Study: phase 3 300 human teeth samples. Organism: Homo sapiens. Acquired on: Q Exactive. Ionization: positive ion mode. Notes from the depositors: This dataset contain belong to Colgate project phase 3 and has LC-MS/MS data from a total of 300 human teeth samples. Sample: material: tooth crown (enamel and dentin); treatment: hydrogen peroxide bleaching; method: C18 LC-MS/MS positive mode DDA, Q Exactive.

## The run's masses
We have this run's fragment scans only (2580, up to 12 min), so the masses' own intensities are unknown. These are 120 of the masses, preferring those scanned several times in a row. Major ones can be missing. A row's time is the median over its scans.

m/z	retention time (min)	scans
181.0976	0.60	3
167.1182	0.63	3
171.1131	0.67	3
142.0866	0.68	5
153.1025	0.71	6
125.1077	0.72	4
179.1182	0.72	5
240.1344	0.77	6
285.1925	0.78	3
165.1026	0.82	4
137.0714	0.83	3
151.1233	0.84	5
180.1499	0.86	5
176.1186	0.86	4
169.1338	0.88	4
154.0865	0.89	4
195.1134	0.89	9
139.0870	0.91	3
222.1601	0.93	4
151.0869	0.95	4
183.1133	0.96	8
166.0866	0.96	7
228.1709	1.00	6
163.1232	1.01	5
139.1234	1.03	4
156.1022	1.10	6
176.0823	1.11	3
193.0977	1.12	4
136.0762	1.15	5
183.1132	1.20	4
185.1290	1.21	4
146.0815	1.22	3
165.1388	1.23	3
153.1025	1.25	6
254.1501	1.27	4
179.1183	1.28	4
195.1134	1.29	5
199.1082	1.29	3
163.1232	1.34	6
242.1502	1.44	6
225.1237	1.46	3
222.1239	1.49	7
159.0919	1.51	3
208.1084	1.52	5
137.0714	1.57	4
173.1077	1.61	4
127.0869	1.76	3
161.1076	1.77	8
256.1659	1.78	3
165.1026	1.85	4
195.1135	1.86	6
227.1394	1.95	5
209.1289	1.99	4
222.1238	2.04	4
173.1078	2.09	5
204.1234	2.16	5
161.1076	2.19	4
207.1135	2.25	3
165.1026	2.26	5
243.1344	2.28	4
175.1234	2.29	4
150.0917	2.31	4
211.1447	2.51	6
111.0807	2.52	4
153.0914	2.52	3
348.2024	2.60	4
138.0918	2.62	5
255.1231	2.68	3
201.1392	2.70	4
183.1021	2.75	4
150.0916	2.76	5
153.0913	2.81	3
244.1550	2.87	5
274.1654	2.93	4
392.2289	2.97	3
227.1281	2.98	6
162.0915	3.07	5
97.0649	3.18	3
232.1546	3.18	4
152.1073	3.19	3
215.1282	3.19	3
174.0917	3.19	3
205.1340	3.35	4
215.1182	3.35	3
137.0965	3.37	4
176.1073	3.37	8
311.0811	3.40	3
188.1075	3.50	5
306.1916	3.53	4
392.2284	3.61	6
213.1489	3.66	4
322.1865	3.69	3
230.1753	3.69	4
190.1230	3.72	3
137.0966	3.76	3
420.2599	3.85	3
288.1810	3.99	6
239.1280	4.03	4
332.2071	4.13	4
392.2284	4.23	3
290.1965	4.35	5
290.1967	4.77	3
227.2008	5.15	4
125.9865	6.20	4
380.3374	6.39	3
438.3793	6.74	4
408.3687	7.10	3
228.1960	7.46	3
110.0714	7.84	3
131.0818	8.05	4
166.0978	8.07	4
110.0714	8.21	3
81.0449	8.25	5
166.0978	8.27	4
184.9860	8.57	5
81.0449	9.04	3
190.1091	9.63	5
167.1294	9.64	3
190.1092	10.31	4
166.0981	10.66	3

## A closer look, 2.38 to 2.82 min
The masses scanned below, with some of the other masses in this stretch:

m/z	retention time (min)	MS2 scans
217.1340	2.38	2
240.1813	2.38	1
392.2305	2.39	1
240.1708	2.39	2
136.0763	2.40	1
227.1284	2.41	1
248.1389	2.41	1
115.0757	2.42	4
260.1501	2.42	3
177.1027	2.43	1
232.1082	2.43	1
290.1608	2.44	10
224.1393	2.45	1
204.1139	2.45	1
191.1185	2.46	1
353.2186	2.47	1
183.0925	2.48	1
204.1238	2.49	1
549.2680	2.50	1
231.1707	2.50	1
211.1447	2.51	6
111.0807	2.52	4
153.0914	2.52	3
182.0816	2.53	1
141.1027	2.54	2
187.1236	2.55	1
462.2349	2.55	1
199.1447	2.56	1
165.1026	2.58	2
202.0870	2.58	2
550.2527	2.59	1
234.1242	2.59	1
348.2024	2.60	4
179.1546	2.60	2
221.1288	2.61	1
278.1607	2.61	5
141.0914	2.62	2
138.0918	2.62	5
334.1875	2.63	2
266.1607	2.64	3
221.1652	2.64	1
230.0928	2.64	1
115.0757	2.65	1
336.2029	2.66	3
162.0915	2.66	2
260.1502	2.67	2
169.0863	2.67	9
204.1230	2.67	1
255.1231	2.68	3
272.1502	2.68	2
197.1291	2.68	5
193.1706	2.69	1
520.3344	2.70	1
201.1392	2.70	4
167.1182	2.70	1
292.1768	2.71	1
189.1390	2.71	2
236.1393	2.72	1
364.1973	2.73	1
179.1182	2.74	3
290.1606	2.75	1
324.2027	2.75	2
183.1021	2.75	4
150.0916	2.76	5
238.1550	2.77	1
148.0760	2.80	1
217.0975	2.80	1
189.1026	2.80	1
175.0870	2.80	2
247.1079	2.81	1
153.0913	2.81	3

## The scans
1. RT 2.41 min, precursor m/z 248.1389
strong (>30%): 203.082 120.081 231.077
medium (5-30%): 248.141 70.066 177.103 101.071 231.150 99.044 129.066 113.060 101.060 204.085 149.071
Ion formula probably C13H18N3O2+. Estimated probability 0.82.
Assigned peaks: 70.066 = C4H8N+ loss of C9H10N2O2; 99.044 = C5H7O2+ loss of C8H11N3; 101.060 = C5H9O2+ loss of C8H9N3; 101.071 = C4H9N2O+ loss of C9H9NO; 113.060 = C6H9O2+ loss of C7H9N3; 120.081 = C8H10N+ loss of C5H8N2O2; 129.066 = C5H9N2O2+ loss of C8H9N; 149.071 = C8H9N2O+ loss of C5H9NO; 177.103 = C10H13N2O+ loss of C3H5NO; 203.082 = C11H11N2O2+ loss of C2H7N; 248.141 = precursor

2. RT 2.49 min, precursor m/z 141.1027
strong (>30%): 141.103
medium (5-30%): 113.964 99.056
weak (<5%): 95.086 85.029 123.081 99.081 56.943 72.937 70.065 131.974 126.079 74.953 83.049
C7H13N2O+; most likely C7H12N2O as [M+H]+. No structure assigned.

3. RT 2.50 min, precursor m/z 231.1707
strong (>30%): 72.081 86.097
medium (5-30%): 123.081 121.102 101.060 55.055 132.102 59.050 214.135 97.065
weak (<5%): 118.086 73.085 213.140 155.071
C11H22N2O3, [M+H]+: ValylIsoleucine or an isomer (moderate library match). CCC(C)C(NC(=O)C(N)C(C)C)C(=O)O.
Assigned peaks: 55.055 = C4H7+ loss of C7H16N2O3; 72.081 = C4H10N+ loss of C7H13NO3; 86.097 = C5H12N+ loss of C6H11NO3; 132.102 = C6H14NO2+ loss of C5H9NO

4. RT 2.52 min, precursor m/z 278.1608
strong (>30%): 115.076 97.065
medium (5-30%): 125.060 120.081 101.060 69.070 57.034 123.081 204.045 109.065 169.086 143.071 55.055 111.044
Ion formula probably C12H24NO6+. A better scan would help confirm this. Estimated probability 0.73.
Assigned peaks: 55.055 = C4H7+; 57.034 = C3H5O+; 69.070 = C5H9+; 97.065 = C6H9O+ loss of C6H15NO5; 101.060 = C5H9O2+ loss of C7H15NO4; 109.065 = C7H9O+; 111.044 = C6H7O2+; 115.076 = C6H11O2+ loss of C6H13NO4; 125.060 = C7H9O2+; 143.071 = C7H11O3+ loss of C5H13NO3; 169.086 = C9H13O3+

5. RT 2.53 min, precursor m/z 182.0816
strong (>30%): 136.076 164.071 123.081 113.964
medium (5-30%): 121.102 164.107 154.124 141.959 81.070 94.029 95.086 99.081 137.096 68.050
C9H12NO3+; most likely C9H11NO3 as [M+H]+. No structure assigned. Estimated probability 0.85.
Assigned peaks: 68.050 = C4H6N+ loss of C5H6O3; 81.070 = C6H9+ loss of C3H3NO3; 94.029 = C5H4NO+ loss of C4H8O2; 95.086 = C7H11+ loss of C2HNO3; 99.081 = C6H11O+ loss of C3HNO2; 136.076 = C8H10NO+ loss of CH2O2; 164.071 = C9H10NO2+ loss of H2O

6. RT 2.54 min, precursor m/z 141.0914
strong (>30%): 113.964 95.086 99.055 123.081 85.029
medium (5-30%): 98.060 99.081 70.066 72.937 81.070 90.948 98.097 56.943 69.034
Neutral losses: C2H2O to 99.081, CH2O2 to 95.086, C4H8 to 85.029, C2H4O2 to 81.070. Low-mass fragments fit 99.081 C6H11O+, 99.055 C4H7N2O+, 98.060 C5H8NO+, 95.086 C7H11+, 85.029 C4H5O2+, 81.070 C6H9+, 70.066 C4H8N+, 69.034 C4H5O+. Commonly read as 70.066 (proline immonium), though other structures fit. No formula scored well. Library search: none.

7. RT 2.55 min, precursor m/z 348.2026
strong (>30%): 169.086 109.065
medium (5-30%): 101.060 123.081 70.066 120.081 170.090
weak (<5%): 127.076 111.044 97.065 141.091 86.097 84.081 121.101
C16H30NO7+; most likely C16H26O7 as [M+NH4]+. No structure assigned. Estimated probability 0.80.
Assigned peaks: 97.065 = C6H9O+; 101.060 = C5H9O2+; 109.065 = C7H9O+; 111.044 = C6H7O2+; 127.076 = C7H11O2+; 141.091 = C8H13O2+; 169.086 = C9H13O3+ loss of C7H17NO4

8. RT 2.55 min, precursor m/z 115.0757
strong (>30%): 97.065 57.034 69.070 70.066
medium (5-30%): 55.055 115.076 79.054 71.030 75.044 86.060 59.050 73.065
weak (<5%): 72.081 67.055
Neutral losses: H2O to 97.065, 2 H2O to 79.054, CH2O2 to 69.070, C2H4O2 to 55.055. Low-mass fragments fit 97.065 C6H9O+, 86.060 C4H8NO+, 75.044 C3H7O2+, 73.065 C4H9O+, 70.066 C4H8N+, 69.070 C5H9+, 59.050 C3H7O+, 57.034 C3H5O+, 55.055 C4H7+. Commonly read as 70.066 (proline immonium), though other structures fit. No formula scored well. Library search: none.

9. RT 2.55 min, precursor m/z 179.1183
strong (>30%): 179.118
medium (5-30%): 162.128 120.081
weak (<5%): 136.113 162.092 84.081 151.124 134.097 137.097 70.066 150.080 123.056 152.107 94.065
Ion formula C10H15N2O+; adduct and structure open. Estimated probability 0.98.
Assigned peaks: 70.066 = C4H8N+ loss of C6H7NO; 84.081 = C5H10N+ loss of C5H5NO; 94.065 = C6H8N+ loss of C4H7NO; 120.081 = C8H10N+ loss of C2H5NO; 123.056 = C6H7N2O+ loss of C4H8; 134.097 = C9H12N+ loss of CH3NO; 136.113 = C9H14N+ loss of HNCO; 137.097 = C9H13O+ loss of CH2N2; 150.080 = C8H10N2O+•; 151.124 = C9H15N2+ loss of CO; 152.107 = C9H14NO+ loss of HCN; 162.092 = C10H12NO+ loss of NH3; 179.118 = precursor

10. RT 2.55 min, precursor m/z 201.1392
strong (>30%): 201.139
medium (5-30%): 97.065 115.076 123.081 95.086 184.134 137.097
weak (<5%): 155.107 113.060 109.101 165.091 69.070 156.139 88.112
Ion formula probably C13H17N2+. A better scan would help confirm this.

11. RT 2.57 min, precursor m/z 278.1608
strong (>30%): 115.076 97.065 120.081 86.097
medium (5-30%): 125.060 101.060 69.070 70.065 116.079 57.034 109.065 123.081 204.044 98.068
Ion formula C12H24NO6+; adduct and structure open. A better scan would help confirm this. Estimated probability 0.91.
Assigned peaks: 57.034 = C3H5O+; 69.070 = C5H9+; 97.065 = C6H9O+ loss of C6H15NO5; 101.060 = C5H9O2+ loss of C7H15NO4; 109.065 = C7H9O+; 115.076 = C6H11O2+ loss of C6H13NO4; 125.060 = C7H9O2+

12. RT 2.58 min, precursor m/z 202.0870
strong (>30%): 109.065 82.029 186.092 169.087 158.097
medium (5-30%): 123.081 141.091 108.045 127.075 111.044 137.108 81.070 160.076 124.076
Neutral losses: CO2 to 158.097. Ranked ion formulas (unconfirmed): C12H12NO2+ 0.56. Under C12H12NO2+: fragments: 160.076 C10H10NO+, 158.097 C11H12N+, 111.044 C6H7O2+, 109.065 C7H9O+, 108.045 C6H6NO+, 82.029 C4H4NO+, 81.070 C6H9+. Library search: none.

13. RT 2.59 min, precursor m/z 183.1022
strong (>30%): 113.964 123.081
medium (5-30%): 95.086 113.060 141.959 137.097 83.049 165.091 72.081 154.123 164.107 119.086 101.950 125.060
C10H15O3+; most likely C10H14O3 as [M+H]+. No structure assigned. Estimated probability 0.78.
Assigned peaks: 83.049 = C5H7O+ loss of C5H8O2; 95.086 = C7H11+ loss of C3H4O3; 113.060 = C6H9O2+ loss of C4H6O; 119.086 = C9H11+ loss of CH2O2 + H2O; 125.060 = C7H9O2+ loss of C3H6O; 137.097 = C9H13O+ loss of CH2O2; 165.091 = C10H13O2+ loss of H2O

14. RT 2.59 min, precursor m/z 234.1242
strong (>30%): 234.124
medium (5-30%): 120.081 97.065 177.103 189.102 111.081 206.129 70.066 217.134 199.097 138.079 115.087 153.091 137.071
Ion formula probably C12H16N3O2+. Estimated probability 0.82.
Assigned peaks: 70.066 = C4H8N+ loss of C8H8N2O2; 97.065 = C6H9O+ loss of C6H7N3O; 111.081 = C7H11O+ loss of C5H5N3O; 115.087 = C5H11N2O+ loss of C7H5NO; 120.081 = C8H10N+ loss of C4H6N2O2; 137.071 = C7H9N2O+ loss of C5H7NO; 138.079 = C7H10N2O+•; 153.091 = C9H13O2+ loss of C3H3N3; 177.103 = C10H13N2O+ loss of C2H3NO; 189.102 = C11H13N2O+ loss of CH3NO; 206.129 = C11H16N3O+ loss of CO; 234.124 = precursor

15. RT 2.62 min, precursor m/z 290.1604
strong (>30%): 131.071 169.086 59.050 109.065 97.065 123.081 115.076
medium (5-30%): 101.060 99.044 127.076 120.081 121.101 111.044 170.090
C13H24NO6+; most likely C13H20O6 as [M+NH4]+. No structure assigned. Estimated probability 0.85.
Assigned peaks: 59.050 = C3H7O+; 97.065 = C6H9O+ loss of C7H15NO5; 99.044 = C5H7O2+ loss of C8H17NO4; 101.060 = C5H9O2+ loss of C8H15NO4; 109.065 = C7H9O+ loss of C6H15NO5; 111.044 = C6H7O2+ loss of C7H17NO4; 115.076 = C6H11O2+ loss of C7H13NO4; 121.101 = C9H13+ loss of C4H11NO6; 127.076 = C7H11O2+ loss of C6H13NO4; 131.071 = C6H11O3+ loss of C7H13NO3; 169.086 = C9H13O3+ loss of C4H11NO3

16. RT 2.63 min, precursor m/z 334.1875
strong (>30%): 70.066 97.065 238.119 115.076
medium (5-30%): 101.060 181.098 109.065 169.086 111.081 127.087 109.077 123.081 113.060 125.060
Ion formula probably C15H28NO7+. A better scan would help confirm this. Estimated probability 0.90.
Assigned peaks: 97.065 = C6H9O+; 101.060 = C5H9O2+; 109.065 = C7H9O+; 111.081 = C7H11O+; 113.060 = C6H9O2+; 115.076 = C6H11O2+; 125.060 = C7H9O2+; 169.086 = C9H13O3+ loss of C6H15NO4

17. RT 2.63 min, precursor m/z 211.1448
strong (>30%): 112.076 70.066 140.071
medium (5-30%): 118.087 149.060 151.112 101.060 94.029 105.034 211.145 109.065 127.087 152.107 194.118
C11H19N2O2+; most likely C11H18N2O2 as [M+H]+. No structure assigned. Estimated probability 0.86.
Assigned peaks: 70.066 = C4H8N+ loss of C7H11NO2; 94.029 = C5H4NO+ loss of C6H15NO; 101.060 = C5H9O2+ loss of C6H10N2; 105.034 = C7H5O+; 109.065 = C7H9O+ loss of C4H10N2O; 112.076 = C6H10NO+ loss of C5H9NO; 118.087 = C5H12NO2+ loss of C6H7N; 127.087 = C6H11N2O+ loss of C5H8O; 140.071 = C7H10NO2+ loss of C4H9N; 151.112 = C10H15O+ loss of CH4N2O; 152.107 = C9H14NO+ loss of C2H5NO; 194.118 = C11H16NO2+ loss of NH3; 211.145 = precursor

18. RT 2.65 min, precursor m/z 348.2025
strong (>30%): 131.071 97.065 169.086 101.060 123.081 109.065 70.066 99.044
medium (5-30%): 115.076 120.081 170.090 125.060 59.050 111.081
Ion formula probably C16H30NO7+. Estimated probability 0.89.
Assigned peaks: 59.050 = C3H7O+; 97.065 = C6H9O+; 99.044 = C5H7O2+; 101.060 = C5H9O2+; 109.065 = C7H9O+; 111.081 = C7H11O+; 115.076 = C6H11O2+; 125.060 = C7H9O2+; 131.071 = C6H11O3+; 169.086 = C9H13O3+ loss of C7H17NO4

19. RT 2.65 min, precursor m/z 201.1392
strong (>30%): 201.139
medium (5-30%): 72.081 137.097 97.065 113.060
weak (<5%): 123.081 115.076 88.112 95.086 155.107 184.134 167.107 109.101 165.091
Ion formula probably C13H17N2+. A better scan would help confirm this.

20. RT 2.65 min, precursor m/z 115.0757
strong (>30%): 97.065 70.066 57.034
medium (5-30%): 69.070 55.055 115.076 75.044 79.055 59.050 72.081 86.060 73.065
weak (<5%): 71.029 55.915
Neutral losses: H2O to 97.065, CH2O2 to 69.070, C2H4O2 to 55.055. Low-mass fragments fit 97.065 C6H9O+, 86.060 C4H8NO+, 75.044 C3H7O2+, 73.065 C4H9O+, 70.066 C4H8N+, 69.070 C5H9+, 59.050 C3H7O+, 57.034 C3H5O+, 55.055 C4H7+. Commonly read as 70.066 (proline immonium), though other structures fit. No formula scored well. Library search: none.

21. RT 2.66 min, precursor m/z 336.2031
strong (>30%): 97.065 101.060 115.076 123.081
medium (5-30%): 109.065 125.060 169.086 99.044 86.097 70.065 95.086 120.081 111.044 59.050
C15H30NO7+; most likely C15H26O7 as [M+NH4]+. No structure assigned. Estimated probability 0.87.
Assigned peaks: 59.050 = C3H7O+; 95.086 = C7H11+; 97.065 = C6H9O+; 99.044 = C5H7O2+; 101.060 = C5H9O2+; 109.065 = C7H9O+; 111.044 = C6H7O2+; 115.076 = C6H11O2+; 125.060 = C7H9O2+; 169.086 = C9H13O3+

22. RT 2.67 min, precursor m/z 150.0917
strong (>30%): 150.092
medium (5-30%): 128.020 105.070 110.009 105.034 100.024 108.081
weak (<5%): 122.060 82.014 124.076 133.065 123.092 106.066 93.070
Ion formula C9H12NO+; adduct and structure open. Estimated probability 0.97.
Assigned peaks: 93.070 = C7H9+ loss of C2H3NO; 105.034 = C7H5O+ loss of C2H7N; 105.070 = C8H9+ loss of CH3NO; 106.066 = C7H8N+ loss of C2H4O; 108.081 = C7H10N+ loss of C2H2O; 122.060 = C7H8NO+ loss of C2H4; 124.076 = C7H10NO+ loss of C2H2; 133.065 = C9H9O+ loss of NH3; 150.092 = precursor

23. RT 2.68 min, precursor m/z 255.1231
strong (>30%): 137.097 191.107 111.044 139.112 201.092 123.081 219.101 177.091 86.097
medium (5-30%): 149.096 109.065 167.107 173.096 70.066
Neutral losses: 2 H2O to 219.101, 3 H2O to 201.092, CH2O2 + H2O to 191.107, C6H10O4 to 109.065. Low-mass fragments fit 149.096 C10H13O+, 139.112 C9H15O+, 137.097 C9H13O+, 111.044 C6H7O2+, 109.065 C7H9O+, 86.097 C5H12N+, 70.066 C4H8N+. Commonly read as 86.097 (leucine or isoleucine immonium), 70.066 (proline immonium), though other structures fit. No formula scored well. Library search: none.

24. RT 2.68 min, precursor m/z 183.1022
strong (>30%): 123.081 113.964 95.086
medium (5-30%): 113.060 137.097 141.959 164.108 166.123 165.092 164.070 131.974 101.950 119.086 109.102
C10H15O3+; most likely C10H14O3 as [M+H]+. No structure assigned. Estimated probability 0.79.
Assigned peaks: 95.086 = C7H11+ loss of C3H4O3; 109.102 = C8H13+ loss of C2H2O3; 113.060 = C6H9O2+ loss of C4H6O; 119.086 = C9H11+ loss of CH2O2 + H2O; 137.097 = C9H13O+ loss of CH2O2; 165.092 = C10H13O2+ loss of H2O

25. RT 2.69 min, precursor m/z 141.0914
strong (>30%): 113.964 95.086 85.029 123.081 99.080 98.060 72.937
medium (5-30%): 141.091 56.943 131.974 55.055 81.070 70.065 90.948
Neutral losses: C2H2O to 99.080, CH2O2 to 95.086, C4H8 to 85.029, C2H4O2 to 81.070. Low-mass fragments fit 99.080 C6H11O+, 98.060 C5H8NO+, 95.086 C7H11+, 85.029 C4H5O2+, 81.070 C6H9+, 70.065 C4H8N+, 55.055 C4H7+. No formula scored well. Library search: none.

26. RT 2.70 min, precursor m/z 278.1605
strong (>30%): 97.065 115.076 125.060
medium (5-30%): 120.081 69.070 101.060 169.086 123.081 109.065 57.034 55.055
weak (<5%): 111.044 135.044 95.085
C12H24NO6+; most likely C12H20O6 as [M+NH4]+. No structure assigned. A better scan would help confirm this. Estimated probability 0.84.
Assigned peaks: 55.055 = C4H7+; 57.034 = C3H5O+; 69.070 = C5H9+; 95.085 = C7H11+ loss of C5H13NO6; 97.065 = C6H9O+ loss of C6H15NO5; 101.060 = C5H9O2+ loss of C7H15NO4; 109.065 = C7H9O+; 111.044 = C6H7O2+; 115.076 = C6H11O2+ loss of C6H13NO4; 125.060 = C7H9O2+; 135.044 = C8H7O2+; 169.086 = C9H13O3+

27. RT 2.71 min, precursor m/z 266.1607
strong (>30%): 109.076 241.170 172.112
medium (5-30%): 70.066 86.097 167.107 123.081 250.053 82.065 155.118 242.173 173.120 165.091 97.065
Ion formula C11H24NO6+; adduct and structure open. A better scan would help confirm this. Much of the strong signal is not assigned to this ion.

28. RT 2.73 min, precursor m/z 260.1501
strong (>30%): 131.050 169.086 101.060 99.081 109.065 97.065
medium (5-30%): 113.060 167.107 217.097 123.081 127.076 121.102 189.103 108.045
C12H22NO5+; most likely C12H18O5 as [M+NH4]+. No structure assigned. Estimated probability 0.79.
Assigned peaks: 97.065 = C6H9O+ loss of C6H13NO4; 99.081 = C6H11O+ loss of C6H11NO4; 101.060 = C5H9O2+ loss of C7H13NO3; 109.065 = C7H9O+ loss of C5H13NO4; 113.060 = C6H9O2+ loss of C6H13NO3; 121.102 = C9H13+ loss of C3H9NO5; 127.076 = C7H11O2+ loss of C5H11NO3; 131.050 = C9H7O+; 167.107 = C10H15O2+ loss of C2H7NO3; 169.086 = C9H13O3+ loss of C3H9NO2

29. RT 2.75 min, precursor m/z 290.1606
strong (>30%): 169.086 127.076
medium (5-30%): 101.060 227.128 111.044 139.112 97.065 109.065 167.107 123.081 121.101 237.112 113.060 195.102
C13H24NO6+; most likely C13H20O6 as [M+NH4]+. No structure assigned. Estimated probability 0.89.
Chance of each structure for C13H20O6 [M+NH4]+: 6,8-dioxotridecanedioic acid, O=C(O)CCCCC(=O)CC(=O)CCCCC(=O)O 0.05; CCC1CC(=O)OC(C)CC(=O)OC(C)CC(=O)O1 0.03; CC(C)(CC(=O)CC(=O)CC(C)(C)C(=O)O)C(=O)O (in silico) 0.03; none of these 0.89
Assigned peaks: 97.065 = C6H9O+ loss of C7H15NO5; 101.060 = C5H9O2+ loss of C8H15NO4; 109.065 = C7H9O+ loss of C6H15NO5; 111.044 = C6H7O2+ loss of C7H17NO4; 113.060 = C6H9O2+ loss of C7H15NO4; 121.101 = C9H13+ loss of C4H11NO6; 127.076 = C7H11O2+ loss of C6H13NO4; 139.112 = C9H15O+ loss of C4H9NO5; 167.107 = C10H15O2+ loss of C3H9NO4; 169.086 = C9H13O3+ loss of C4H11NO3; 195.102 = C11H15O3+; 227.128 = C12H19O4+ loss of CH5NO2; 237.112 = C13H17O4+ loss of 2 H2O + NH3

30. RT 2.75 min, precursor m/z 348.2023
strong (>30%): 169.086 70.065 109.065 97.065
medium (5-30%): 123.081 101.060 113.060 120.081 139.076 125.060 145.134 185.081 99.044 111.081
Ion formula probably C16H30NO7+. Estimated probability 0.88.
Assigned peaks: 97.065 = C6H9O+; 99.044 = C5H7O2+; 101.060 = C5H9O2+; 109.065 = C7H9O+; 111.081 = C7H11O+; 113.060 = C6H9O2+; 125.060 = C7H9O2+; 139.076 = C8H11O2+; 169.086 = C9H13O3+ loss of C7H17NO4; 185.081 = C9H13O4+ loss of C7H17NO3

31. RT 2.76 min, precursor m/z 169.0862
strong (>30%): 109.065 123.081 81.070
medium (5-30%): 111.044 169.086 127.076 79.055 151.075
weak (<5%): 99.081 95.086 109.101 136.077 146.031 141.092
Ion formula C9H13O3+; adduct and structure open. Estimated probability 1.00.
Assigned peaks: 79.055 = C6H7+ loss of C3H6O3; 81.070 = C6H9+ loss of C3H4O3; 95.086 = C7H11+ loss of C2H2O3; 99.081 = C6H11O+ loss of C3H2O2; 109.065 = C7H9O+ loss of C2H4O2; 111.044 = C6H7O2+ loss of C3H6O; 127.076 = C7H11O2+ loss of C2H2O; 151.075 = C9H11O2+ loss of H2O; 169.086 = precursor

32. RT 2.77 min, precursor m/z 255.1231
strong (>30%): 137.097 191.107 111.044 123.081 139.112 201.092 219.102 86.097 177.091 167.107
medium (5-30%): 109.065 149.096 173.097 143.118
Neutral losses: 2 H2O to 219.102, 3 H2O to 201.092, CH2O2 + H2O to 191.107, C6H10O4 to 109.065. Low-mass fragments fit 149.096 C10H13O+, 143.118 C7H15N2O+, 139.112 C9H15O+, 137.097 C9H13O+, 111.044 C6H7O2+, 109.065 C7H9O+, 86.097 C5H12N+. Commonly read as 86.097 (leucine or isoleucine immonium), though other structures fit. No formula scored well. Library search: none.

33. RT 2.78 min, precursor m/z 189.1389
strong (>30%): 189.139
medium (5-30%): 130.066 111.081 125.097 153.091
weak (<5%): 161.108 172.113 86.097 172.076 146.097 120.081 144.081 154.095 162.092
Ion formula C12H17N2+; adduct and structure open. Estimated probability 0.91.
Assigned peaks: 86.097 = C5H12N+ loss of C7H5N; 120.081 = C8H10N+ loss of C4H7N; 130.066 = C9H8N+ loss of C3H9N; 144.081 = C10H10N+ loss of C2H7N; 146.097 = C10H12N+ loss of C2H5N; 161.108 = C10H13N2+ loss of C2H4; 172.113 = C12H14N+ loss of NH3; 189.139 = precursor

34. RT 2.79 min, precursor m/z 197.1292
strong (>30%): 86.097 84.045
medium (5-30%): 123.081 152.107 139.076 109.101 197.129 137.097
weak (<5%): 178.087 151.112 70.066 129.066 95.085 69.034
Ion formula probably C10H17N2O2+. A better scan would help confirm this. Estimated probability 0.89.
Chance of each structure for C10H16N2O2 [M+H]+: Fasoracetam, O=C1CCC(C(=O)N2CCCCC2)N1 0.10; none of these 0.90
Assigned peaks: 84.045 = C4H6NO+ loss of C6H11NO; 86.097 = C5H12N+ loss of C5H5NO2; 109.101 = C8H13+ loss of C2H4N2O2; 137.097 = C9H13O+ loss of CH4N2O; 139.076 = C8H11O2+ loss of C2H6N2; 152.107 = C9H14NO+ loss of CH3NO; 197.129 = precursor

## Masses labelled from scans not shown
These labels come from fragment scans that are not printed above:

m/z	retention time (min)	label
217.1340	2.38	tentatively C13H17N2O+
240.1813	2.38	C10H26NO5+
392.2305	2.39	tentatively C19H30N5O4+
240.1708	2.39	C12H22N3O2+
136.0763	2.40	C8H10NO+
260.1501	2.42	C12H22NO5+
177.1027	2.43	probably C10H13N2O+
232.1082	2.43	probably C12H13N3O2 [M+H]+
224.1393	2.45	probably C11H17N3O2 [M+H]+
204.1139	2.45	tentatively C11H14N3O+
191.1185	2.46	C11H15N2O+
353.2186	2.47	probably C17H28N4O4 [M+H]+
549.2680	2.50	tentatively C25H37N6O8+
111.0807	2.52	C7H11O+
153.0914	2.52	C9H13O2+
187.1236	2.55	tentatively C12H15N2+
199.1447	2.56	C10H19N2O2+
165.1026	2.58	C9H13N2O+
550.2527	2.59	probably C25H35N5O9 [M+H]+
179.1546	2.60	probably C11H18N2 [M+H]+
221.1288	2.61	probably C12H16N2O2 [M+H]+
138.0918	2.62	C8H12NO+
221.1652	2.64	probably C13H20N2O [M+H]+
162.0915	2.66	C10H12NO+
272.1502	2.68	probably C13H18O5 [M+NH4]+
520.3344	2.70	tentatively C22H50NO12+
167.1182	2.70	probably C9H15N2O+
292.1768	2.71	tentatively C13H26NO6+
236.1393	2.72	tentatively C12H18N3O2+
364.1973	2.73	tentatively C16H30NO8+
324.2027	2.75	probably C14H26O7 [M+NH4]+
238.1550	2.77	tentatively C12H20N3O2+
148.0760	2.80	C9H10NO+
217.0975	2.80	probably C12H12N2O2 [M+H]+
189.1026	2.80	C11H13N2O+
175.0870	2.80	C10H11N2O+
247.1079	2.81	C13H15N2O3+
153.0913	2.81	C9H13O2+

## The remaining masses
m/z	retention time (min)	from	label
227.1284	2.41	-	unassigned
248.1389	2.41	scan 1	tentatively C13H18N3O2+
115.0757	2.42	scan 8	unassigned
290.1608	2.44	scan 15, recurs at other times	probably C13H20O6 [M+NH4]+ (perhaps background, or a peak's tail)
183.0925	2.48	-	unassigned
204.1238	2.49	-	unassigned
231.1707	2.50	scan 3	tentatively ValylIsoleucine or an isomer, C11H22N2O3 [M+H]+
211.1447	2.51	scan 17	probably C11H18N2O2 [M+H]+
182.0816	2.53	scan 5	probably C9H11NO3 [M+H]+
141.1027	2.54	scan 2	probably C7H12N2O [M+H]+
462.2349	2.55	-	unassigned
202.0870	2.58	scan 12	unassigned
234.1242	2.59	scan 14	tentatively C12H16N3O2+
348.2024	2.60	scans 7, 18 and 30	probably C16H26O7 [M+NH4]+
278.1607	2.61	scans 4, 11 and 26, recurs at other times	probably C12H20O6 [M+NH4]+ (perhaps background, or a peak's tail)
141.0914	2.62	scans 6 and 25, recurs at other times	unassigned (perhaps background, or a peak's tail)
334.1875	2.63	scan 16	tentatively C15H28NO7+
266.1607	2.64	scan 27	probably C11H24NO6+ (the spectrum may be mixed)
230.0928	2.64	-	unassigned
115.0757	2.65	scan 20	unassigned
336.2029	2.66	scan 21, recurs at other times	probably C15H26O7 [M+NH4]+ (perhaps background, or a peak's tail)
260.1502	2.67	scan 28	probably C12H18O5 [M+NH4]+
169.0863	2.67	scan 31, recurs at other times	C9H13O3+ (perhaps background, or a peak's tail)
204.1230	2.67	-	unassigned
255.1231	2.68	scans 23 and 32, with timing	probably [M+H]+ of the molecule that gives 272.1502 (C13H18O5)
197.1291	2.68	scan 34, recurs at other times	tentatively C10H17N2O2+ (perhaps background, or a peak's tail)
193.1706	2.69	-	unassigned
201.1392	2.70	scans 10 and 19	tentatively C13H17N2+
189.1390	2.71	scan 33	C12H17N2+
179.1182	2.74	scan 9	C10H15N2O+
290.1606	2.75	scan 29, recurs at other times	probably C13H20O6 [M+NH4]+ (perhaps background, or a peak's tail)
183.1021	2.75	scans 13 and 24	probably C10H14O3 [M+H]+
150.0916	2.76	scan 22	C9H12NO+

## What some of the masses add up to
- At 2.68 min, 2 masses probably come from one molecule, C13H18O5: 272.1502 [M+NH4]+ and 255.1231 [M+H]+.